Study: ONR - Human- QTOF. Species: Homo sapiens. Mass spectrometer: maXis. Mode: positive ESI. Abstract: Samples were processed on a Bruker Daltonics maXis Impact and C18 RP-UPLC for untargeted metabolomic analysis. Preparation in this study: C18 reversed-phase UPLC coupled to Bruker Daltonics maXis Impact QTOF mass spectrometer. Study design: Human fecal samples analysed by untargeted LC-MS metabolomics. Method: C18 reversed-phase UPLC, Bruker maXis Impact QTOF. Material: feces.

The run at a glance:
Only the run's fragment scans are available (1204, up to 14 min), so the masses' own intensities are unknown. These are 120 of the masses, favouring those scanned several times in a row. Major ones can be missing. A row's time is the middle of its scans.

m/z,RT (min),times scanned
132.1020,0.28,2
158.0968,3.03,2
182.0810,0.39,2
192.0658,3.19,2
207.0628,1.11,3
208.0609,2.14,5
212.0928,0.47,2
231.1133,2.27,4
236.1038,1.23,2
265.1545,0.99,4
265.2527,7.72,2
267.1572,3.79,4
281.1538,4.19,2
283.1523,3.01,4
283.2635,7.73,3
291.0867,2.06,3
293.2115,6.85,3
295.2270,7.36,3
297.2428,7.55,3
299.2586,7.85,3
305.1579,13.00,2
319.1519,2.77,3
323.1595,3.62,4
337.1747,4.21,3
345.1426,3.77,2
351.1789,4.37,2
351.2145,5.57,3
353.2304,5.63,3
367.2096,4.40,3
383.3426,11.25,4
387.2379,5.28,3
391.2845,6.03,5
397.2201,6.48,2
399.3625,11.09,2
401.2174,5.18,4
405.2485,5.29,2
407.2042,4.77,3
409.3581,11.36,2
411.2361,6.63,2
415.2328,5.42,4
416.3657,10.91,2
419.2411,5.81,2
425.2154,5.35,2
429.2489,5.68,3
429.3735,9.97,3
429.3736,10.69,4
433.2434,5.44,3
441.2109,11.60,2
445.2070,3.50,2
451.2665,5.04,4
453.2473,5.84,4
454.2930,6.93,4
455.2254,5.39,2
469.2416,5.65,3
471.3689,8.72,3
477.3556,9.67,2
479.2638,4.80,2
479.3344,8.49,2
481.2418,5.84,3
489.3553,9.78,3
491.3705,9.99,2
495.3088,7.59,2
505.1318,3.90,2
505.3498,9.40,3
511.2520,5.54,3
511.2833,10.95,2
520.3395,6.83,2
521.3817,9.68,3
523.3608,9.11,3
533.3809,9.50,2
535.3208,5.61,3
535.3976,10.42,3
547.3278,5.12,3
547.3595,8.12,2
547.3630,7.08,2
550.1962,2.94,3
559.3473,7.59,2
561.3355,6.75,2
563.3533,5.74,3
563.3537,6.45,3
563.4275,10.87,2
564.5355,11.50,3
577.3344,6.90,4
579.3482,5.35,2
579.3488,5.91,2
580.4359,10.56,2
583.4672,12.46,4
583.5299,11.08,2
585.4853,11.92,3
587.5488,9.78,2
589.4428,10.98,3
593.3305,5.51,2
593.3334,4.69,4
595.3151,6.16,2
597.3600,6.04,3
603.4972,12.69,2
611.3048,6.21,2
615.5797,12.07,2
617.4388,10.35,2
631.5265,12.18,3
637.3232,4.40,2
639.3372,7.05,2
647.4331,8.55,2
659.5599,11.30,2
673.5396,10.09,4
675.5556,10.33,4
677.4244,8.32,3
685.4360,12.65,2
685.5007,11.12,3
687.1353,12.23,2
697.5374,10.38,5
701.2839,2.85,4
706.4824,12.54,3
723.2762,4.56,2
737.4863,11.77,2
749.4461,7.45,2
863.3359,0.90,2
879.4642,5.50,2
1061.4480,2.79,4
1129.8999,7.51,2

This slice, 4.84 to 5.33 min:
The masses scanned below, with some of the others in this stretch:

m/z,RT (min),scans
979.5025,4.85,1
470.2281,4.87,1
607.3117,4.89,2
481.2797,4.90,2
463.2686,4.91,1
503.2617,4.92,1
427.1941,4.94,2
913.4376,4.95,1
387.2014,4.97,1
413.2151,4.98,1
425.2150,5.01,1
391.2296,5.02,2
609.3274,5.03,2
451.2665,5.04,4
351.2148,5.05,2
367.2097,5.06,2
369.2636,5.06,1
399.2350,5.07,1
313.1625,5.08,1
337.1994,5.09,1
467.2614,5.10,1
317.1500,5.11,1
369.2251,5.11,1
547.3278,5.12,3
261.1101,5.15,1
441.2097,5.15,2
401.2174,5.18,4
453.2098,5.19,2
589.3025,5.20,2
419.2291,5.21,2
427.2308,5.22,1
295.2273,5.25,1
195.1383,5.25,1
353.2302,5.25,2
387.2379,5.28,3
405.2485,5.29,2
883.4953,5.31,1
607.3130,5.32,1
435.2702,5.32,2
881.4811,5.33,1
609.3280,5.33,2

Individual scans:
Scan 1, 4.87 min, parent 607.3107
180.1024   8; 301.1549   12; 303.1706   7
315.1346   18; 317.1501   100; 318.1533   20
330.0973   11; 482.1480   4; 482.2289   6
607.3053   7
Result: C33H43N4O7+; most likely C33H42N4O7 as [M+H]+. No structure assigned. (p = 0.98).
Fragment ions:
180.1024: C10H14NO2+
301.1549: C17H21N2O3+
303.1706: C17H23N2O3+
315.1346: C17H19N2O4+
317.1501: C17H21N2O4+
330.0973: C17H16NO6+
482.2289: C26H32N3O6+
Chance of each structure for C33H42N4O7 [M+H]+:
0.08 C=CC1=C(C)C(Cc2[nH]c(Cc3[nH]c(C=C4NC(=O)C(C)C4CC)c(C)c3CCC(=O)O)c(CC(O)C(=O)O)c2C)NC1=O
0.04 C=CC1=C(C)C(Cc2[nH]c(Cc3[nH]c(C=C4NC(=O)C(C)C4CCO)c(C)c3CCC(=O)O)c(CCC(=O)O)c2C)NC1=O
0.04 C=CC1=C(C)C(Cc2[nH]c(Cc3[nH]c(C=C4NC(=O)C(C)C4C(C)O)c(C)c3CCC(=O)O)c(CCC(=O)O)c2C)NC1=O
0.03 CC=C1C(=O)NC(Cc2[nH]c(Cc3[nH]c(C=C4NC(=O)C(C)C4CC)c(C)c3CCC(=O)O)c(CCC(=O)O)c2C)C1=CO
0.81 other

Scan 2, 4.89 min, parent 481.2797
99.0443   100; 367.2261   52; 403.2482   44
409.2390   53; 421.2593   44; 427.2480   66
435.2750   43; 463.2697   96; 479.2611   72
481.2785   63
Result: C26H41O8+; most likely C26H40O8 as [M+H]+. No structure assigned. (p = 0.84).
Fragment ions:
99.0443: C5H7O2+
367.2261: C24H31O3+
403.2482: C24H35O5+
409.2390: C26H33O4+
421.2593: C24H37O6+
427.2480: C26H35O5+
435.2750: C25H39O6+
463.2697: C26H39O7+
481.2785: precursor

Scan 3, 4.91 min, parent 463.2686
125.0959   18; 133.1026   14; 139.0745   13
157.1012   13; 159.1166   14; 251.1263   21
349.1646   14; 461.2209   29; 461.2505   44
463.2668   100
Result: Fragments with one fitting formula: 159.1166 C12H15+, 157.1012 C12H13+.

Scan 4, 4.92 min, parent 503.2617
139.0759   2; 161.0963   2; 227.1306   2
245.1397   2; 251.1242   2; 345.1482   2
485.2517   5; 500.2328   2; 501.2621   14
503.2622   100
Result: Elutes with scan 2, and the two masses fit one molecule, C26H40O8, as [M+H]+ there and [M+Na]+ here. So this ion is probably C26H40NaO8+.

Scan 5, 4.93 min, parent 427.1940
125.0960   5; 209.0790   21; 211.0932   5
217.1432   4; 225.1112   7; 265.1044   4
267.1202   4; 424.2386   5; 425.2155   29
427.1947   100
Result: Not annotated.

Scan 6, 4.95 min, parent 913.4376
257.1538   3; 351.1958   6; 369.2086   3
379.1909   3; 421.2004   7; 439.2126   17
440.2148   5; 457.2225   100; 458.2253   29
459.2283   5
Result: The ion is C52H65O14+. (p = 0.96).
Fragment ions:
351.1958: C23H27O3+
421.2004: C26H29O5+
439.2126: C26H31O6+
457.2225: C26H33O7+

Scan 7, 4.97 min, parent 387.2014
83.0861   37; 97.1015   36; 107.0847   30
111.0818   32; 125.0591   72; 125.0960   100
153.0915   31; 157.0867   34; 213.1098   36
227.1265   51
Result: C19H31O8+; most likely C19H30O8 as [M+H]+. No structure assigned. (p = 0.80).
Fragment ions:
83.0861: C6H11+
97.1015: C7H13+
125.0591: C7H9O2+
125.0960: C8H13O+
153.0915: C9H13O2+
157.0867: C8H13O3+

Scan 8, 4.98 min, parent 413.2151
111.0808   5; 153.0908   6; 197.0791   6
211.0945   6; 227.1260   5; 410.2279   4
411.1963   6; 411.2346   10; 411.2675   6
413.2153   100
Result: Fragments with one fitting formula: 111.0808 C7H11O+.

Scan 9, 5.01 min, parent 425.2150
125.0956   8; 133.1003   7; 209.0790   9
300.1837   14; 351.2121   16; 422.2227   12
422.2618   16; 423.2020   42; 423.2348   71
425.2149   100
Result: No confident match or formula.

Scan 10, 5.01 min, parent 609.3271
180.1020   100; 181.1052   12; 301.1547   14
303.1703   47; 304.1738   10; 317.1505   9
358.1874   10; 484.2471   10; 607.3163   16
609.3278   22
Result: C33H45N4O7+; most likely C33H44N4O7 as [M+H]+. No structure assigned. (p = 0.83).
Fragment ions:
180.1020: C10H14NO2+
301.1547: C17H21N2O3+
303.1703: C17H23N2O3+
317.1505: C17H21N2O4+
358.1874: C17H28NO7+
609.3278: precursor

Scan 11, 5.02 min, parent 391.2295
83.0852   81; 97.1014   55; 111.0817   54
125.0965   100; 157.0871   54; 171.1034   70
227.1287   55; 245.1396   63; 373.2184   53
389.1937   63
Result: Neutral losses: H2O to 373.2184. Fragments with one fitting formula: 125.0965 C8H13O+, 97.1014 C7H13+, 83.0852 C6H11+.

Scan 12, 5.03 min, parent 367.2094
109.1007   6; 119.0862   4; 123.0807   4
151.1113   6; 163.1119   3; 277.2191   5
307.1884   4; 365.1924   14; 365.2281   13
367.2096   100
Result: C18H32NaO6+; most likely C18H32O6 as [M+Na]+. No structure assigned. (p = 0.91).
Fragment ions:
109.1007: C8H13+
119.0862: C9H11+
123.0807: C8H11O+
151.1113: C10H15O+
163.1119: C11H15O+
307.1884: C16H28NaO4+
367.2096: precursor

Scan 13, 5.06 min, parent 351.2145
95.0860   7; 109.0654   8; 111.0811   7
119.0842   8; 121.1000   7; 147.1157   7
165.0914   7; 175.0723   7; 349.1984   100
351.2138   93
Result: Ion formula probably C18H32NaO5+.

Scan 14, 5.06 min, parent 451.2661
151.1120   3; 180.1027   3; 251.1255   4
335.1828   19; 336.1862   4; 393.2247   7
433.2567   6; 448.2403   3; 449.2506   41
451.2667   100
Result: Ion formula probably C23H40NaO7+.

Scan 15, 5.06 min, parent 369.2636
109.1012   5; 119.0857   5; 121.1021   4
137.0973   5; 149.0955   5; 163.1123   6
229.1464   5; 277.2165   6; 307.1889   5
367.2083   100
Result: Ion formula probably C21H37O5+. A better scan would help confirm this. Some main peaks are unassigned, so the spectrum may be mixed.

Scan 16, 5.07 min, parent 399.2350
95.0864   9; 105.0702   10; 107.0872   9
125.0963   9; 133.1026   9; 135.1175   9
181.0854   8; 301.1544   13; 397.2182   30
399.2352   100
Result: Fragments with one fitting formula: 135.1175 C10H15+, 125.0963 C8H13O+, 105.0702 C8H9+, 95.0864 C7H11+.

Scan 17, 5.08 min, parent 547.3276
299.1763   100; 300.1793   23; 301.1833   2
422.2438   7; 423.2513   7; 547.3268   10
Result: C32H43N4O4+; most likely C32H42N4O4 as [M+H]+. No structure assigned. (p = 0.80).
Fragment ions:
299.1763: C18H23N2O2+
422.2438: C25H32N3O3+
547.3268: precursor

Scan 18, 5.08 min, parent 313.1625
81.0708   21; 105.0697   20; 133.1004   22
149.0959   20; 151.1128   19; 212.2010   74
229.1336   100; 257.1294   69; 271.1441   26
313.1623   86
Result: Fragments with one fitting formula: 105.0697 C8H9+, 81.0708 C6H9+.

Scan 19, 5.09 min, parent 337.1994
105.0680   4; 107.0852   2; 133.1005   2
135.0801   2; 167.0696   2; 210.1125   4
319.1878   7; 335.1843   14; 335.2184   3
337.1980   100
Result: Ion formula probably C17H30NaO5+. A better scan would help confirm this. (p = 0.89).
Fragment ions:
107.0852: C8H11+
133.1005: C10H13+
135.0801: C9H11O+
319.1878: C17H28NaO4+
337.1980: precursor

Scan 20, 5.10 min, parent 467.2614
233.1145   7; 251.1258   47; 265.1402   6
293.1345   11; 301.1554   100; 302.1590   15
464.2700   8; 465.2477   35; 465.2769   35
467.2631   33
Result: Formula only (level 4): C21H34N6O6, [M+H]+.
Fragment ions:
251.1258: C10H15N6O2+
301.1554: C17H21N2O3+
467.2631: precursor

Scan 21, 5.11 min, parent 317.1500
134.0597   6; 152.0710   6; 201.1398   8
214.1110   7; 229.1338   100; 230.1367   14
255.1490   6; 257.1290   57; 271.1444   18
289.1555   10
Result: C17H21N2O4+; most likely C17H20N2O4 as [M+H]+. No structure assigned. (p = 0.97).
Fragment ions:
134.0597: C8H8NO+
152.0710: C8H10NO2+
201.1398: C13H17N2+
229.1338: C14H17N2O+
255.1490: C16H19N2O+
257.1290: C15H17N2O2+
271.1444: C16H19N2O2+
289.1555: C16H21N2O3+

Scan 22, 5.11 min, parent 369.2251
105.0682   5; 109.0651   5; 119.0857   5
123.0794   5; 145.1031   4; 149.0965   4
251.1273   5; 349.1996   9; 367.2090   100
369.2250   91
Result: Ion formula probably C18H34NaO6+. Another ion of the same compound would help confirm this.

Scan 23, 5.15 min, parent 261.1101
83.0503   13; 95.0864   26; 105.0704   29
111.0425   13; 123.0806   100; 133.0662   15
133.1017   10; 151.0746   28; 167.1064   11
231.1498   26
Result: Ion formula probably C13H18NaO4+. (p = 0.81).
Fragment ions:
95.0864: C7H11+
105.0704: C8H9+
111.0425: C4H8NaO2+
123.0806: C8H11O+
133.1017: C10H13+
167.1064: C10H15O2+

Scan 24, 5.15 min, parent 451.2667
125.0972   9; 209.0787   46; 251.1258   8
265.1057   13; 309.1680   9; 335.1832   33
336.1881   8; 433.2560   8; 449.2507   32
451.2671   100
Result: Ion formula probably C23H40NaO7+. (p = 0.59).
Fragment ions:
125.0972: C8H13O+
209.0787: C9H14NaO4+
251.1258: C12H20NaO4+
265.1057: C12H18NaO5+
309.1680: C15H26NaO5+
335.1832: C17H28NaO5+
433.2560: C23H38NaO6+
451.2671: precursor

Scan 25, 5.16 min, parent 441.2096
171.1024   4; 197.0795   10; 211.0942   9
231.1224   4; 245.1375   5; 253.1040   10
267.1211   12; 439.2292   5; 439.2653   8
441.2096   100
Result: Ion formula probably C20H34NaO9+.
Fragment ions:
171.1024: C9H15O3+
197.0795: C8H14NaO4+
211.0942: C9H16NaO4+
231.1224: C11H19O5+
245.1375: C10H22NaO5+
253.1040: C11H18NaO5+
267.1211: C12H20NaO5+
441.2096: precursor

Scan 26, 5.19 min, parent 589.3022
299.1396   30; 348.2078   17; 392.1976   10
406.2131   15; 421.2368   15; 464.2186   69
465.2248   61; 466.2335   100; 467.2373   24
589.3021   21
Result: C33H41N4O6+; most likely C33H40N4O6 as [M+H]+. No structure assigned. (p = 0.87).
Fragment ions:
299.1396: C17H19N2O3+
348.2078: C22H26N3O+
392.1976: C23H26N3O3+
406.2131: C24H28N3O3+
464.2186: C26H30N3O5+
465.2248: C26H31N3O5+•
466.2335: C26H32N3O5+
Chance of each structure for C33H40N4O6 [M+H]+:
0.13 CC=C1C(=CC2=NC(=Cc3[nH]c(CC4NC(=O)C(CC)=C4C)c(C)c3CCC(=O)O)C(CCC(=O)O)=C2C)NC(=O)C1C (in silico)
0.87 other

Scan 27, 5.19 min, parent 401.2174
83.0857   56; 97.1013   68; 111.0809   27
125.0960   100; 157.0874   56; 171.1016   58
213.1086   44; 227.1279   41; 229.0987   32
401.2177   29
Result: Ion formula probably C20H33O8+. (p = 0.70).
Fragment ions:
83.0857: C6H11+
97.1013: C7H13+
111.0809: C7H11O+
125.0960: C8H13O+
171.1016: C9H15O3+
227.1279: C12H19O4+
401.2177: precursor

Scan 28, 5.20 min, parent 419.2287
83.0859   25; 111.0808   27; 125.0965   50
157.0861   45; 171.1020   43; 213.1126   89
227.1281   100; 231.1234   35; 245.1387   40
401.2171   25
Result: Ion formula probably C20H35O9+.
Fragment ions:
83.0859: C6H11+
111.0808: C7H11O+
125.0965: C8H13O+
157.0861: C8H13O3+
171.1020: C9H15O3+
213.1126: C11H17O4+
227.1281: C12H19O4+
231.1234: C11H19O5+
245.1387: C12H21O5+
401.2171: C20H33O8+

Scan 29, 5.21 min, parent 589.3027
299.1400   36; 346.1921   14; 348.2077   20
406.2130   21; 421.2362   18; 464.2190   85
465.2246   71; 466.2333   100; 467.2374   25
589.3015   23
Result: C33H41N4O6+; most likely C33H40N4O6 as [M+H]+. No structure assigned. (p = 0.87).
Fragment ions:
299.1400: C17H19N2O3+
346.1921: C22H24N3O+
348.2077: C22H26N3O+
406.2130: C24H28N3O3+
464.2190: C26H30N3O5+
465.2246: C26H31N3O5+•
466.2333: C26H32N3O5+
589.3015: precursor
Chance of each structure for C33H40N4O6 [M+H]+:
0.13 CC=C1C(=CC2=NC(=Cc3[nH]c(CC4NC(=O)C(CC)=C4C)c(C)c3CCC(=O)O)C(CCC(=O)O)=C2C)NC(=O)C1C (in silico)
0.87 other

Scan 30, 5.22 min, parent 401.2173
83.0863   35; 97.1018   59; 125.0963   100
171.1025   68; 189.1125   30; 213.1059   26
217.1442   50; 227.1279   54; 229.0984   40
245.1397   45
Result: Ion formula probably C20H33O8+. (p = 0.78).
Fragment ions:
83.0863: C6H11+
97.1018: C7H13+
125.0963: C8H13O+
171.1025: C9H15O3+
189.1125: C9H17O4+
217.1442: C11H21O4+
227.1279: C12H19O4+
245.1397: C12H21O5+

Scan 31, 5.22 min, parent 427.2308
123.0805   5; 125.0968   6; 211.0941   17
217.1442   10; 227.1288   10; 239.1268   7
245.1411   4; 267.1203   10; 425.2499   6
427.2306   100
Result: Ion formula probably C20H36NaO8+.
Fragment ions:
123.0805: C8H11O+
125.0968: C8H13O+
211.0941: C9H16NaO4+
217.1442: C11H21O4+
227.1288: C12H19O4+
239.1268: C11H20NaO4+
267.1203: C12H20NaO5+
427.2306: precursor

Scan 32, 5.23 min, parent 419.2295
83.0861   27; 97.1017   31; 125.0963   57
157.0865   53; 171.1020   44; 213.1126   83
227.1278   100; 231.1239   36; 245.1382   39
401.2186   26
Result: Ion formula probably C20H35O9+.
Fragment ions:
83.0861: C6H11+
97.1017: C7H13+
125.0963: C8H13O+
157.0865: C8H13O3+
171.1020: C9H15O3+
213.1126: C11H17O4+
227.1278: C12H19O4+
231.1239: C11H19O5+
245.1382: C12H21O5+
401.2186: C20H33O8+

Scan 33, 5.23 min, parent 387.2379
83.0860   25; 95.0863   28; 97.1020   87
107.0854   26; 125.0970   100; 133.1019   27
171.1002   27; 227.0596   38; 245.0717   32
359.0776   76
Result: Ion formula probably C20H35O7+. (p = 0.83).
Fragment ions:
83.0860: C6H11+
95.0863: C7H11+
97.1020: C7H13+
107.0854: C8H11+
125.0970: C8H13O+
133.1019: C10H13+

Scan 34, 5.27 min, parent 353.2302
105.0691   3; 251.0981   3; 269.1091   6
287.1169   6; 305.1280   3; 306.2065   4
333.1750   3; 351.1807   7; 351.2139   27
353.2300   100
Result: The ion is C18H34NaO5+. A better scan would help confirm this.

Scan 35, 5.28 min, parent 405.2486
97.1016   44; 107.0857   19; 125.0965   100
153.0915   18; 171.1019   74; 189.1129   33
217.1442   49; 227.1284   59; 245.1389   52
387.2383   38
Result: Ion formula probably C20H37O8+.
Fragment ions:
97.1016: C7H13+
107.0857: C8H11+
125.0965: C8H13O+
153.0915: C9H13O2+
171.1019: C9H15O3+
189.1129: C9H17O4+
217.1442: C11H21O4+
227.1284: C12H19O4+
245.1389: C12H21O5+
387.2383: C20H35O7+

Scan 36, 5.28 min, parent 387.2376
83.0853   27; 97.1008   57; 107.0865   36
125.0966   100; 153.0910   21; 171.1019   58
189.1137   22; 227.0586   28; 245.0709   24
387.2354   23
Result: The ion is C20H35O7+. (p = 0.94).
Fragment ions:
83.0853: C6H11+
97.1008: C7H13+
107.0865: C8H11+
125.0966: C8H13O+
153.0910: C9H13O2+
171.1019: C9H15O3+
387.2354: precursor

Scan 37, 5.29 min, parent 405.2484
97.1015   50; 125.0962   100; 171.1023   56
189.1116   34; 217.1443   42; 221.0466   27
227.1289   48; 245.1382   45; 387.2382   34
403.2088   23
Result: Ion formula probably C20H37O8+.
Fragment ions:
97.1015: C7H13+
125.0962: C8H13O+
171.1023: C9H15O3+
189.1116: C9H17O4+
217.1443: C11H21O4+
227.1289: C12H19O4+
245.1382: C12H21O5+
387.2382: C20H35O7+

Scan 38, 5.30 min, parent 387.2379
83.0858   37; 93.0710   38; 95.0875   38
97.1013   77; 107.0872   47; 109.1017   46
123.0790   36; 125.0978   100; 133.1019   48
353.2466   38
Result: Ion formula probably C20H35O7+.

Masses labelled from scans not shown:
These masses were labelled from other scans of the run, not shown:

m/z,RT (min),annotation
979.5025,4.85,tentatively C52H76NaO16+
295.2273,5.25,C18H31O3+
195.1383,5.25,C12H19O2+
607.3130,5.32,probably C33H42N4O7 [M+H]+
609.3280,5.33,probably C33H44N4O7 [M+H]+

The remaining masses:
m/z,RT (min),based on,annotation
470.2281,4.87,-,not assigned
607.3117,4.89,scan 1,probably C33H42N4O7 [M+H]+
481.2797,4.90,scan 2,probably C26H40O8 [M+H]+
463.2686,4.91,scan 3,not assigned
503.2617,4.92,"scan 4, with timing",probably [M+Na]+ of the molecule that gives 481.2797 (C26H40O8)
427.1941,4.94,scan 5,not assigned
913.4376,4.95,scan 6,C52H65O14+
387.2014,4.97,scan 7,probably C19H30O8 [M+H]+
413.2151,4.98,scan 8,not assigned
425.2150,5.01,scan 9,not assigned
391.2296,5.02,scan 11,not assigned
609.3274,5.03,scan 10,probably C33H44N4O7 [M+H]+
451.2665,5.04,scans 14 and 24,tentatively C23H40NaO7+
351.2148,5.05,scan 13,tentatively C18H32NaO5+
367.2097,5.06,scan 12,probably C18H32O6 [M+Na]+
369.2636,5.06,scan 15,tentatively C21H37O5+ (the spectrum may be mixed)
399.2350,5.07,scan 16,not assigned
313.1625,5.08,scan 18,not assigned
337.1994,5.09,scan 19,tentatively C17H30NaO5+
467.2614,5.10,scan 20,probably C21H34N6O6 [M+H]+
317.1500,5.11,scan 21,probably C17H20N2O4 [M+H]+
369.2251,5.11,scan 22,tentatively C18H34NaO6+
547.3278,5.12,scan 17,probably C32H42N4O4 [M+H]+
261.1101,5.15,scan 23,tentatively C13H18NaO4+
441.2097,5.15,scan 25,tentatively C20H34NaO9+
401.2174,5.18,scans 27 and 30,tentatively C20H33O8+
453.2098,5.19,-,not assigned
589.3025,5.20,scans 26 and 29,probably C33H40N4O6 [M+H]+
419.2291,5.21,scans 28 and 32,tentatively C20H35O9+
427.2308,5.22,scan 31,tentatively C20H36NaO8+
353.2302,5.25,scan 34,probably C18H34NaO5+
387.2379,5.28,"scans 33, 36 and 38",tentatively C20H35O7+
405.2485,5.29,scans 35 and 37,tentatively C20H37O8+
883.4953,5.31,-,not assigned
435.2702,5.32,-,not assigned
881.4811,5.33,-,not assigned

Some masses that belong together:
- At 4.90 min, 2 masses probably come from one molecule, C26H40O8: 481.2797 [M+H]+ and 503.2617 [M+Na]+.